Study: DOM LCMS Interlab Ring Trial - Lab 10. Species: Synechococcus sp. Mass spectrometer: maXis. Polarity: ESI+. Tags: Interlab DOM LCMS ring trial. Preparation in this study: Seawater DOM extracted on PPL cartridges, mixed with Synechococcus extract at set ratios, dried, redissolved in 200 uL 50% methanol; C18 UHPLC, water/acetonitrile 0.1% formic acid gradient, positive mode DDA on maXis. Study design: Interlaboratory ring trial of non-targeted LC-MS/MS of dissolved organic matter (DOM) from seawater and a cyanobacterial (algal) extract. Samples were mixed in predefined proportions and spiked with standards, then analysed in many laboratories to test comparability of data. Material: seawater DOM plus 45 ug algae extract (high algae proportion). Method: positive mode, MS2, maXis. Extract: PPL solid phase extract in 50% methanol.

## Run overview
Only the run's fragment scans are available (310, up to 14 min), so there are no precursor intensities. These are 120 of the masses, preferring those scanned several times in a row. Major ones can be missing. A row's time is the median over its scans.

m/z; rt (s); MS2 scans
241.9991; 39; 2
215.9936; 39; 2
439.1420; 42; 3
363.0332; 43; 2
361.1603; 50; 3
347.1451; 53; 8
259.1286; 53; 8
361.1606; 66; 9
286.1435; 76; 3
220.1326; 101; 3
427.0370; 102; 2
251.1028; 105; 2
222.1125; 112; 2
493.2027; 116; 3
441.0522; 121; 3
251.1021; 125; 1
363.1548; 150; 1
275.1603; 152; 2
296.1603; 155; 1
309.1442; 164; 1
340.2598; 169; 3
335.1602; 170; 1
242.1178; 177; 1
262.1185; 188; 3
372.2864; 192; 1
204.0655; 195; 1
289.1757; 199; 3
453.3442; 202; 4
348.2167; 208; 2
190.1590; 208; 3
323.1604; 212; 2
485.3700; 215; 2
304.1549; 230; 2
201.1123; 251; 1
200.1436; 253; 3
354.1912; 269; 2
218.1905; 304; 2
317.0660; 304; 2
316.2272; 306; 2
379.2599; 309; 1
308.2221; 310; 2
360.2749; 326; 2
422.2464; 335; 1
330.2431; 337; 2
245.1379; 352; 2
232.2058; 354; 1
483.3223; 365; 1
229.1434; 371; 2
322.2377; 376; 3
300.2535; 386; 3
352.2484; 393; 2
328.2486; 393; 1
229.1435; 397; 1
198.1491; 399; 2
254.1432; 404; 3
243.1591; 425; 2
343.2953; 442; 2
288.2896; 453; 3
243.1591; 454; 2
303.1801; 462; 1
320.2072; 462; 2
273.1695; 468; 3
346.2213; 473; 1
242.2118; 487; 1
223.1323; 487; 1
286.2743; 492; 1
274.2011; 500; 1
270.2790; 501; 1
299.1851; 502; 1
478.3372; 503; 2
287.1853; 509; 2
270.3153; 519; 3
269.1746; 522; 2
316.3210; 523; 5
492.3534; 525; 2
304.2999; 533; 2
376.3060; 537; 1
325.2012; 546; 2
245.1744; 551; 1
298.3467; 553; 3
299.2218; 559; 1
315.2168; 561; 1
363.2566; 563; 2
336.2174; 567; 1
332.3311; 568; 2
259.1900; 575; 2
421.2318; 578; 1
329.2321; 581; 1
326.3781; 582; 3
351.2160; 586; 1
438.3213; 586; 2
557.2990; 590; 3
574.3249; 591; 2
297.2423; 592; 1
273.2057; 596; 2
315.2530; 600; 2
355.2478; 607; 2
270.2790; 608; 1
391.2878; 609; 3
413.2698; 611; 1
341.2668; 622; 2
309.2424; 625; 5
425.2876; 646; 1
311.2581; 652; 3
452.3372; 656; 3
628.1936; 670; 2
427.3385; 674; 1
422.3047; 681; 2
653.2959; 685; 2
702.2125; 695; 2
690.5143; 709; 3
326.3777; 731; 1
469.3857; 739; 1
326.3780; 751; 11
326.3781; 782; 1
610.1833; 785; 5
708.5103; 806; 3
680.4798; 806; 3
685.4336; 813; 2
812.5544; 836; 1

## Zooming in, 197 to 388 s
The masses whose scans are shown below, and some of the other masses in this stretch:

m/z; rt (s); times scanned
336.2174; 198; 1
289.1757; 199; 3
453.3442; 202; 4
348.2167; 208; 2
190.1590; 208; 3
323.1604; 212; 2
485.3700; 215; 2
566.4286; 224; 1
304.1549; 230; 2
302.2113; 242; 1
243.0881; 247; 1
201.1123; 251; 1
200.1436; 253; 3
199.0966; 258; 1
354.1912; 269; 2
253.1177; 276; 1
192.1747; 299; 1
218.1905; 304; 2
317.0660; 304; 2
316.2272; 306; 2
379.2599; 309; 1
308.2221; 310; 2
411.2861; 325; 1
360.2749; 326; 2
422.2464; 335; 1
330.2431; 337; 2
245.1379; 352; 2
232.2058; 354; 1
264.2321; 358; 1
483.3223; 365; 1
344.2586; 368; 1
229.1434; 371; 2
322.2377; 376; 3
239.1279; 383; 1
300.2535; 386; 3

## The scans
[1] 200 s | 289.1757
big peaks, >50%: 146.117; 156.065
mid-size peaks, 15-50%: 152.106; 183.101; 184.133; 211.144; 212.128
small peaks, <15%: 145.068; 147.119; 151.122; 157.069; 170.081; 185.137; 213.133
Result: Ion C13H25N2O5+, likely [M+H]+ of C13H24N2O5; structure open.
Fragment ions: 146.117: C7H16NO2+ | 151.122: C9H15N2+ | 152.106: C9H14NO+ | 156.065: C7H10NO3+ | 170.081: C8H12NO3+ | 183.101: C10H15O3+ | 184.133: C10H18NO2+ | 211.144: C11H19N2O2+ loss of C2H6O3 | 212.128: C11H18NO3+ loss of C2H7NO2

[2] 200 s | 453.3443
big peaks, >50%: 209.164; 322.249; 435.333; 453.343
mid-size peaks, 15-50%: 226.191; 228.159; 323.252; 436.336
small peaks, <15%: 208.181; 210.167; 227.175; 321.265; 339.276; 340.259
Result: Ion formula C24H45N4O4+; adduct and structure open. Likely class: Lactams.
Fragment ions: 208.181: C12H22N3+ | 209.164: C12H21N2O+ | 226.191: C12H24N3O+ | 227.175: C12H23N2O2+ | 228.159: C12H22NO3+ | 322.249: C18H32N3O2+ | 435.333: C24H43N4O3+ loss of H2O | 453.343: C24H45N4O4+ (precursor)

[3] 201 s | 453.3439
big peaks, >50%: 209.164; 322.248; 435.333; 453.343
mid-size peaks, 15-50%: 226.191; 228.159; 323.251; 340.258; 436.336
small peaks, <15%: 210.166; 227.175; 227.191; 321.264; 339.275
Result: Ion formula C24H45N4O4+; adduct and structure open. Likely class: Lactams.
Fragment ions: 209.164: C12H21N2O+ | 226.191: C12H24N3O+ | 227.175: C12H23N2O2+ | 228.159: C12H22NO3+ | 321.264: C18H33N4O+ | 322.248: C18H32N3O2+ | 339.275: C18H35N4O2+ | 340.258: C18H34N3O3+ | 435.333: C24H43N4O3+ loss of H2O | 453.343: C24H45N4O4+ (precursor)

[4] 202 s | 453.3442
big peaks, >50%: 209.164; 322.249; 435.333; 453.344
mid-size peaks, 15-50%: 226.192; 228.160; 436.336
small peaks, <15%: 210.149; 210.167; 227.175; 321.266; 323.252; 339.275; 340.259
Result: Ion formula C24H45N4O4+; adduct and structure open.
Fragment ions: 209.164: C12H21N2O+ | 210.149: C12H20NO2+ | 226.192: C12H24N3O+ | 227.175: C12H23N2O2+ | 322.249: C18H32N3O2+ | 339.275: C18H35N4O2+ | 340.259: C18H34N3O3+ | 435.333: C24H43N4O3+ loss of H2O | 453.344: C24H45N4O4+ (precursor)

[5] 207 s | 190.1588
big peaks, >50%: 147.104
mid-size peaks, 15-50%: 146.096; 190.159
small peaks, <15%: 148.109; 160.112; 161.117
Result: Ion C13H20N+, likely [M+H]+ of C13H19N; structure open.
Fragment ions: 146.096: C10H12N+ loss of C3H8 | 147.104: C10H13N+• | 160.112: C11H14N+ loss of C2H6 | 190.159: C13H20N+ (precursor)
Possible structures for C13H19N [M+H]+ (probability): 2-butyl-5,6,7,8-tetrahydroquinoline, CCCCc1ccc2c(n1)CCCC2: 11% | other: 89%

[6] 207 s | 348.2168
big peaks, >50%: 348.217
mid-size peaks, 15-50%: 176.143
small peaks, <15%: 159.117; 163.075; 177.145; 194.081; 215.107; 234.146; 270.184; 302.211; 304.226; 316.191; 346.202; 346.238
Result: Ion formula C20H30NO4+; adduct and structure open.
Fragment ions: 159.117: C12H15+ | 163.075: C10H11O2+ | 176.143: C12H18N+ | 194.081: C10H12NO3+ | 215.107: C14H15O2+ | 270.184: C18H24NO+ loss of C2H6O3 | 302.211: C19H28NO2+ loss of CH2O2 | 304.226: C19H30NO2+ loss of CO2 | 316.191: C19H26NO3+ loss of CH4O | 348.217: C20H30NO4+ (precursor)

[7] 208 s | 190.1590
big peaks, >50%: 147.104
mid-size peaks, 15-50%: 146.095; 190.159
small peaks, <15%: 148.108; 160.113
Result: Ion C13H20N+, likely [M+H]+ of C13H19N; structure open.
Fragment ions: 146.095: C10H12N+ loss of C3H8 | 147.104: C10H13N+• | 190.159: C13H20N+ (precursor)
Possible structures for C13H19N [M+H]+ (probability): 2-butyl-5,6,7,8-tetrahydroquinoline, CCCCc1ccc2c(n1)CCCC2: 11% | other: 89%

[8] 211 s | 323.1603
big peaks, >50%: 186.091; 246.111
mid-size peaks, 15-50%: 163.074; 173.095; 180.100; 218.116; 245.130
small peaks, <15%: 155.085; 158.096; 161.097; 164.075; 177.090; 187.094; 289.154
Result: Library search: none. No confident formula. Fragments with one fitting formula: 158.096 C11H12N+, 155.085 C12H11+.

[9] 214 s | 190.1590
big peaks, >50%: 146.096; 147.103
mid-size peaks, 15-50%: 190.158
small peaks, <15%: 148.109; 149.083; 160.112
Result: Ion C13H20N+, likely [M+H]+ of C13H19N; structure open.
Fragment ions: 146.096: C10H12N+ loss of C3H8 | 147.103: C10H13N+• | 160.112: C11H14N+ loss of C2H6 | 190.158: C13H20N+ (precursor)
Possible structures for C13H19N [M+H]+ (probability): 2-butyl-5,6,7,8-tetrahydroquinoline, CCCCc1ccc2c(n1)CCCC2: 11% | other: 89%

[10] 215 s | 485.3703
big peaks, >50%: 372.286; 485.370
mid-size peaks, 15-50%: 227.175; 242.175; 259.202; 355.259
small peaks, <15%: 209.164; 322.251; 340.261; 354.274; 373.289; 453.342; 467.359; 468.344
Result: Ion C25H49N4O5+, likely [M+H]+ of C25H48N4O5; structure open.
Fragment ions: 209.164: C12H21N2O+ | 227.175: C12H23N2O2+ | 242.175: C13H24NO3+ | 259.202: C16H25N3+• | 322.251: C23H32N+ | 340.261: C23H34NO+ | 354.274: C19H36N3O3+ | 355.259: C19H35N2O4+ | 453.342: C24H45N4O4+ loss of CH4O | 467.359: C25H47N4O4+ loss of H2O | 468.344: C25H46N3O5+ loss of NH3 | 485.370: C25H49N4O5+ (precursor)
Possible structures for C25H48N4O5 [M+H]+ (probability): COC(=O)CCCCCNC(=O)CCCCCNC(=O)CCCCCNC(=O)CCCCCN (in silico): 21% | other: 79%

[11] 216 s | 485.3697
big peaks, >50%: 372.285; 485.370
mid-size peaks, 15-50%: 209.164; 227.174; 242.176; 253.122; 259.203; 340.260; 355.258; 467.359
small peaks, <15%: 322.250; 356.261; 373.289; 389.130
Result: Ion C25H49N4O5+, likely [M+H]+ of C25H48N4O5; structure open. A better scan would help confirm this.
Fragment ions: 209.164: C12H21N2O+ | 227.174: C12H23N2O2+ | 242.176: C16H22N2+• | 253.122: C17H17O2+ | 259.203: C16H25N3+• | 322.250: C23H32N+ | 355.258: C19H35N2O4+ | 372.285: C19H38N3O4+ | 467.359: C25H47N4O4+ loss of H2O | 485.370: C25H49N4O5+ (precursor)
Possible structures for C25H48N4O5 [M+H]+ (probability): COC(=O)CCCCCNC(=O)CCCCCNC(=O)CCCCCNC(=O)CCCCCN (in silico): 19% | other: 81%

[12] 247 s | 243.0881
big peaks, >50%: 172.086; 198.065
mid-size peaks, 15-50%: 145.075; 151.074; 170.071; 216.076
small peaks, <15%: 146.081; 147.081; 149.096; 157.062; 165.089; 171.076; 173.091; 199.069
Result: Formula C12H10N4O2, ion [M+H]+. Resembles lumichrome (Cc1cc2nc3nc(O)nc(O)c3nc2cc1C) but not peak for peak; possibly an isomer.
Fragment ions: 145.075: C9H9N2+ loss of C3H2N2O2 | 170.071: C10H8N3+ loss of C2H3NO2 | 172.086: C10H10N3+ loss of C2HNO2 | 198.065: C11H8N3O+ loss of CH3NO | 216.076: C11H10N3O2+ loss of HCN

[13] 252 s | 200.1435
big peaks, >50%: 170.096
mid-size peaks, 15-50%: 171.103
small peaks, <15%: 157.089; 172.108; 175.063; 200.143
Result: Ion C14H18N+, likely [M+H]+ of C14H17N; structure open. Likely class: Quinolines and derivatives.
Fragment ions: 170.096: C12H12N+ loss of C2H6 | 200.143: C14H18N+ (precursor)

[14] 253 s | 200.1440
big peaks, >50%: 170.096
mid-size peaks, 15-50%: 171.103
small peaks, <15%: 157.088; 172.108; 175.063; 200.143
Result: Ion C14H18N+, likely [M+H]+ of C14H17N; structure open.
Fragment ions: 157.088: C11H11N+• | 170.096: C12H12N+ loss of C2H6 | 171.103: C12H13N+• | 200.143: C14H18N+ (precursor)

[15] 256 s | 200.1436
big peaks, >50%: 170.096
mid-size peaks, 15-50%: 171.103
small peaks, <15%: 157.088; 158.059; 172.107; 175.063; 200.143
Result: Ion C14H18N+, likely [M+H]+ of C14H17N; structure open. Likely class: Quinolines and derivatives.
Fragment ions: 170.096: C12H12N+ loss of C2H6 | 171.103: C12H13N+• | 200.143: C14H18N+ (precursor)

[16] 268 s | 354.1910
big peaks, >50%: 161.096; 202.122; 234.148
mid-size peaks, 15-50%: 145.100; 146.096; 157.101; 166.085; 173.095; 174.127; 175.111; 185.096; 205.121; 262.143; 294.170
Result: Ion C18H28NO6+, likely [M+H]+ of C18H27NO6; structure open. Likely class: Carboxylic acids and derivatives.
Fragment ions: 145.100: C11H13+ | 146.096: C10H12N+ | 157.101: C12H13+ | 161.096: C11H13O+ | 166.085: C9H12NO2+ | 173.095: C12H13O+ | 174.127: C12H16N+ | 175.111: C12H15O+ | 185.096: C13H13O+ | 202.122: C13H16NO+ | 205.121: C13H17O2+ | 234.148: C14H20NO2+ | 262.143: C15H20NO3+ loss of C3H8O3 | 294.170: C16H24NO4+ loss of C2H4O2

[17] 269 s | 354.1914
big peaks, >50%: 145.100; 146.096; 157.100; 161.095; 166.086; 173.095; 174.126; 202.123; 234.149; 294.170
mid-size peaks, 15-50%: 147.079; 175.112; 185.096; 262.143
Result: Ion C18H28NO6+, likely [M+H]+ of C18H27NO6; structure open. Likely class: Carboxylic acids and derivatives.
Fragment ions: 145.100: C11H13+ | 146.096: C10H12N+ | 147.079: C10H11O+ | 157.100: C12H13+ | 161.095: C11H13O+ | 166.086: C9H12NO2+ | 173.095: C12H13O+ | 174.126: C12H16N+ | 175.112: C12H15O+ | 185.096: C13H13O+ | 202.123: C13H16NO+ | 234.149: C14H20NO2+ | 262.143: C15H20NO3+ loss of C3H8O3 | 294.170: C16H24NO4+ loss of C2H4O2

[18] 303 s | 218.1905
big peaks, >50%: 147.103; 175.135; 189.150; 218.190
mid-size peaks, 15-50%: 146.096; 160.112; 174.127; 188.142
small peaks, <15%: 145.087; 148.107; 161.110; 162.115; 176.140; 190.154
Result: Ion C15H24N+, likely [M+H]+ of C15H23N; structure open.
Fragment ions: 146.096: C10H12N+ loss of C5H12 | 147.103: C10H13N+• | 160.112: C11H14N+ loss of C4H10 | 174.127: C12H16N+ loss of C3H8 | 175.135: C12H17N+• | 188.142: C13H18N+ loss of C2H6 | 189.150: C13H19N+• | 218.190: C15H24N+ (precursor)

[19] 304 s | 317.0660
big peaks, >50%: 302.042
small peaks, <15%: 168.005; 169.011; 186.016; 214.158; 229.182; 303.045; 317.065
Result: Ion formula C16H13O7+; adduct and structure open. Likely class: Flavonoids.
Fragment ions: 168.005: C7H4O5+• | 302.042: C15H10O7+• | 317.065: C16H13O7+ (precursor)

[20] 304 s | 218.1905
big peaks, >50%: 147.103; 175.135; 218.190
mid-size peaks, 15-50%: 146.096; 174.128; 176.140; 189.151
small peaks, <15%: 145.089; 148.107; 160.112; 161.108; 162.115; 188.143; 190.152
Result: Ion C15H24N+, likely [M+H]+ of C15H23N; structure open.
Fragment ions: 146.096: C10H12N+ loss of C5H12 | 147.103: C10H13N+• | 160.112: C11H14N+ loss of C4H10 | 174.128: C12H16N+ loss of C3H8 | 175.135: C12H17N+• | 188.143: C13H18N+ loss of C2H6 | 189.151: C13H19N+• | 218.190: C15H24N+ (precursor)

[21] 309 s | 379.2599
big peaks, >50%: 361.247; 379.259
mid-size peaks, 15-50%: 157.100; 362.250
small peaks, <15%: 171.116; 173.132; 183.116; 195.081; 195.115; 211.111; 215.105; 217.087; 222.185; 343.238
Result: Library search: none. Ranked ion formulas (unconfirmed): C24H36NaO2+ 0.11. Neutral losses: H2O to 361.247. Fragments with one fitting formula: 173.132 C13H17+, 171.116 C13H15+, 157.100 C12H13+.

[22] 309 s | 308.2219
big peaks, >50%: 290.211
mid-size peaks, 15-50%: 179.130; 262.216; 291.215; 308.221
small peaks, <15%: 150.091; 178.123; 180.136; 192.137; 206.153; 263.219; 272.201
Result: Ion C18H30NO3+, likely [M+H]+ of C18H29NO3; structure open.
Fragment ions: 179.130: C11H17NO+• | 192.137: C12H18NO+ | 262.216: C17H28NO+ loss of CH2O2 | 290.211: C18H28NO2+ loss of H2O | 308.221: C18H30NO3+ (precursor)
Possible structures for C18H29NO3 [M+H]+ (probability): 1-hydroxy-12-(5-hydroxy-6-methylpyridin-2-yl)dodecan-6-one, Cc1nc(CCCCCCC(=O)CCCCCO)ccc1O: 6% | 12-(4-hydroxyanilino)dodecanoic acid, O=C(O)CCCCCCCCCCCNc1ccc(O)cc1: 4% | O=C(O)CC1(CN2CC3(CCCCC3)CC2=O)CCCCC1: 3% | other: 87%

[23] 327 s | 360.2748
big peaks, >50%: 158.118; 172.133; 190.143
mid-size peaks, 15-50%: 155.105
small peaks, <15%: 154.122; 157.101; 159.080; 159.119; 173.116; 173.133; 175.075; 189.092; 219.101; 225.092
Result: Ion C19H38NO5+, likely [M+H]+ of C19H37NO5; structure open.
Fragment ions: 154.122: C9H16NO+ | 155.105: C9H15O2+ | 157.101: C12H13+ | 158.118: C8H16NO2+ | 159.080: C11H11O+ | 172.133: C9H18NO2+ | 173.116: C9H17O3+ | 175.075: C11H11O2+ | 190.143: C9H20NO3+

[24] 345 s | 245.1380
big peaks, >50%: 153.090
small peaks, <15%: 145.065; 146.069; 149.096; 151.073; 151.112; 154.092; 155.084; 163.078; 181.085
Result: Ion formula C12H21O5+; adduct and structure open.
Fragment ions: 145.065: C10H9O+ | 149.096: C10H13O+ | 151.112: C10H15O+ loss of C2H6O4 | 153.090: C9H13O2+ loss of C3H8O3 | 181.085: C10H13O3+

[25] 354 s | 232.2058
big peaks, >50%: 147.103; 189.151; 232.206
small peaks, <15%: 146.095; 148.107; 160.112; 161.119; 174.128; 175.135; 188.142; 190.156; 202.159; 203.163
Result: Ion C16H26N+, likely [M+H]+ of C16H25N; structure open.
Fragment ions: 146.095: C10H12N+ loss of C6H14 | 147.103: C10H13N+• | 160.112: C11H14N+ loss of C5H12 | 174.128: C12H16N+ loss of C4H10 | 188.142: C13H18N+ loss of C3H8 | 189.151: C13H19N+• | 202.159: C14H20N+ loss of C2H6 | 232.206: C16H26N+ (precursor)

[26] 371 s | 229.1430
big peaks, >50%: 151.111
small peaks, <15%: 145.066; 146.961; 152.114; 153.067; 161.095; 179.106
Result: Ion C12H21O4+, likely [M+H]+ of C12H20O4; structure open.
Fragment ions: 151.111: C10H15O+ loss of C2H6O3 | 161.095: C11H13O+ | 179.106: C11H15O2+

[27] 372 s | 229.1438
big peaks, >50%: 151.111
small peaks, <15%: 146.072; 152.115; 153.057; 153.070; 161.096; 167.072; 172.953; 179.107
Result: Ion C12H21O4+, likely [M+H]+ of C12H20O4; structure open.
Fragment ions: 151.111: C10H15O+ loss of C2H6O3 | 161.096: C11H13O+

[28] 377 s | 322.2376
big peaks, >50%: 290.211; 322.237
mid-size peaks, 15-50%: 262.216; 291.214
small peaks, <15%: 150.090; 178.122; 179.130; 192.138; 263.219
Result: Tentatively methyl 12-(5-hydroxy-6-methyl-2-pyridinyl)dodecanoate, COC(=O)CCCCCCCCCCCc1ccc(O)c(C)n1 or a related isomer (C19H31NO3, [M+H]+).
Fragment ions: 179.130: C11H17NO+• | 192.138: C12H18NO+ | 262.216: C17H28NO+ loss of C2H4O2 | 290.211: C18H28NO2+ loss of CH4O | 322.237: C19H32NO3+ (precursor)
Possible structures for C19H31NO3 [M+H]+ (probability): methyl 12-(5-hydroxy-6-methyl-2-pyridinyl)dodecanoate, COC(=O)CCCCCCCCCCCc1ccc(O)c(C)n1: 27% | other: 73%

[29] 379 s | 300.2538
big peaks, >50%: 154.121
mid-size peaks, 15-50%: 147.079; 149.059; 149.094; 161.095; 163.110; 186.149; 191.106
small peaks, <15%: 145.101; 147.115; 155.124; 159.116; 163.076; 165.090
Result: Ion formula C17H34NO3+; adduct and structure open.
Fragment ions: 145.101: C11H13+ | 147.079: C10H11O+ | 154.121: C9H16NO+ | 159.116: C12H15+ | 161.095: C11H13O+ | 165.090: C10H13O2+ | 186.149: C10H20NO2+

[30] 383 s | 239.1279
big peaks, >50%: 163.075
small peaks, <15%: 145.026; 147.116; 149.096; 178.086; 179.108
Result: Ion formula C13H19O4+; adduct and structure open.
Fragment ions: 147.116: C11H15+ loss of C2H4O4 | 149.096: C10H13O+ loss of C3H6O3 | 163.075: C10H11O2+ loss of C3H8O2

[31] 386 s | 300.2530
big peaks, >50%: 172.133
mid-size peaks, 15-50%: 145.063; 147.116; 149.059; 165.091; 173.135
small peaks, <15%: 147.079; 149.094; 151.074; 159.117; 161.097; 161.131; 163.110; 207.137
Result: Ion formula C17H34NO3+; adduct and structure open.
Fragment ions: 147.079: C10H11O+ | 147.116: C11H15+ | 151.074: C9H11O2+ | 159.117: C12H15+ | 161.131: C12H17+ | 163.110: C11H15O+ | 165.091: C10H13O2+ | 172.133: C9H18NO2+

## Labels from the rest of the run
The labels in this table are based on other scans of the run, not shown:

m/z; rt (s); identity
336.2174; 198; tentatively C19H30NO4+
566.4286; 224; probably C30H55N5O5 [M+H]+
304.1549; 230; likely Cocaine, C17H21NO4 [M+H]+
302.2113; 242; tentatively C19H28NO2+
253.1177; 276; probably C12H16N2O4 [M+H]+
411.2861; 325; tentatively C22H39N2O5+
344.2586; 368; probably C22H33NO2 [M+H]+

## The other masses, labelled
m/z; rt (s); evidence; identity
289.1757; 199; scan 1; probably C13H24N2O5 [M+H]+
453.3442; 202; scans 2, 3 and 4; C24H45N4O4+
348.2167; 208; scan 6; C20H30NO4+
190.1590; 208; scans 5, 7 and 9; probably C13H19N [M+H]+
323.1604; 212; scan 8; unlabelled
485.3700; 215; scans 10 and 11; probably C25H48N4O5 [M+H]+
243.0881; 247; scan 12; tentatively lumichrome or an isomer, C12H10N4O2 [M+H]+
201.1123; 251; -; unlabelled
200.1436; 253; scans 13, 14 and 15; probably C14H17N [M+H]+
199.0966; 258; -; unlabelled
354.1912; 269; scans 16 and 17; probably C18H27NO6 [M+H]+
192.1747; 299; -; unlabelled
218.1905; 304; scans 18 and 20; probably C15H23N [M+H]+
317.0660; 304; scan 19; C16H13O7+
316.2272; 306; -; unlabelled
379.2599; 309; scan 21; unlabelled
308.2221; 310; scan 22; probably C18H29NO3 [M+H]+
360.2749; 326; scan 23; probably C19H37NO5 [M+H]+
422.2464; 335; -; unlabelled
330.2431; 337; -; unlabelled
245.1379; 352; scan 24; C12H21O5+
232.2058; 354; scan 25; probably C16H25N [M+H]+
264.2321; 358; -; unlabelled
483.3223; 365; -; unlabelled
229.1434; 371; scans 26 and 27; probably C12H20O4 [M+H]+
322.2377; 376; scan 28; tentatively methyl 12-(5-hydroxy-6-methyl-2-pyridinyl)dodecanoate or an isomer, C19H31NO3 [M+H]+
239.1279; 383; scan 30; C13H19O4+
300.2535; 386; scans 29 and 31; C17H34NO3+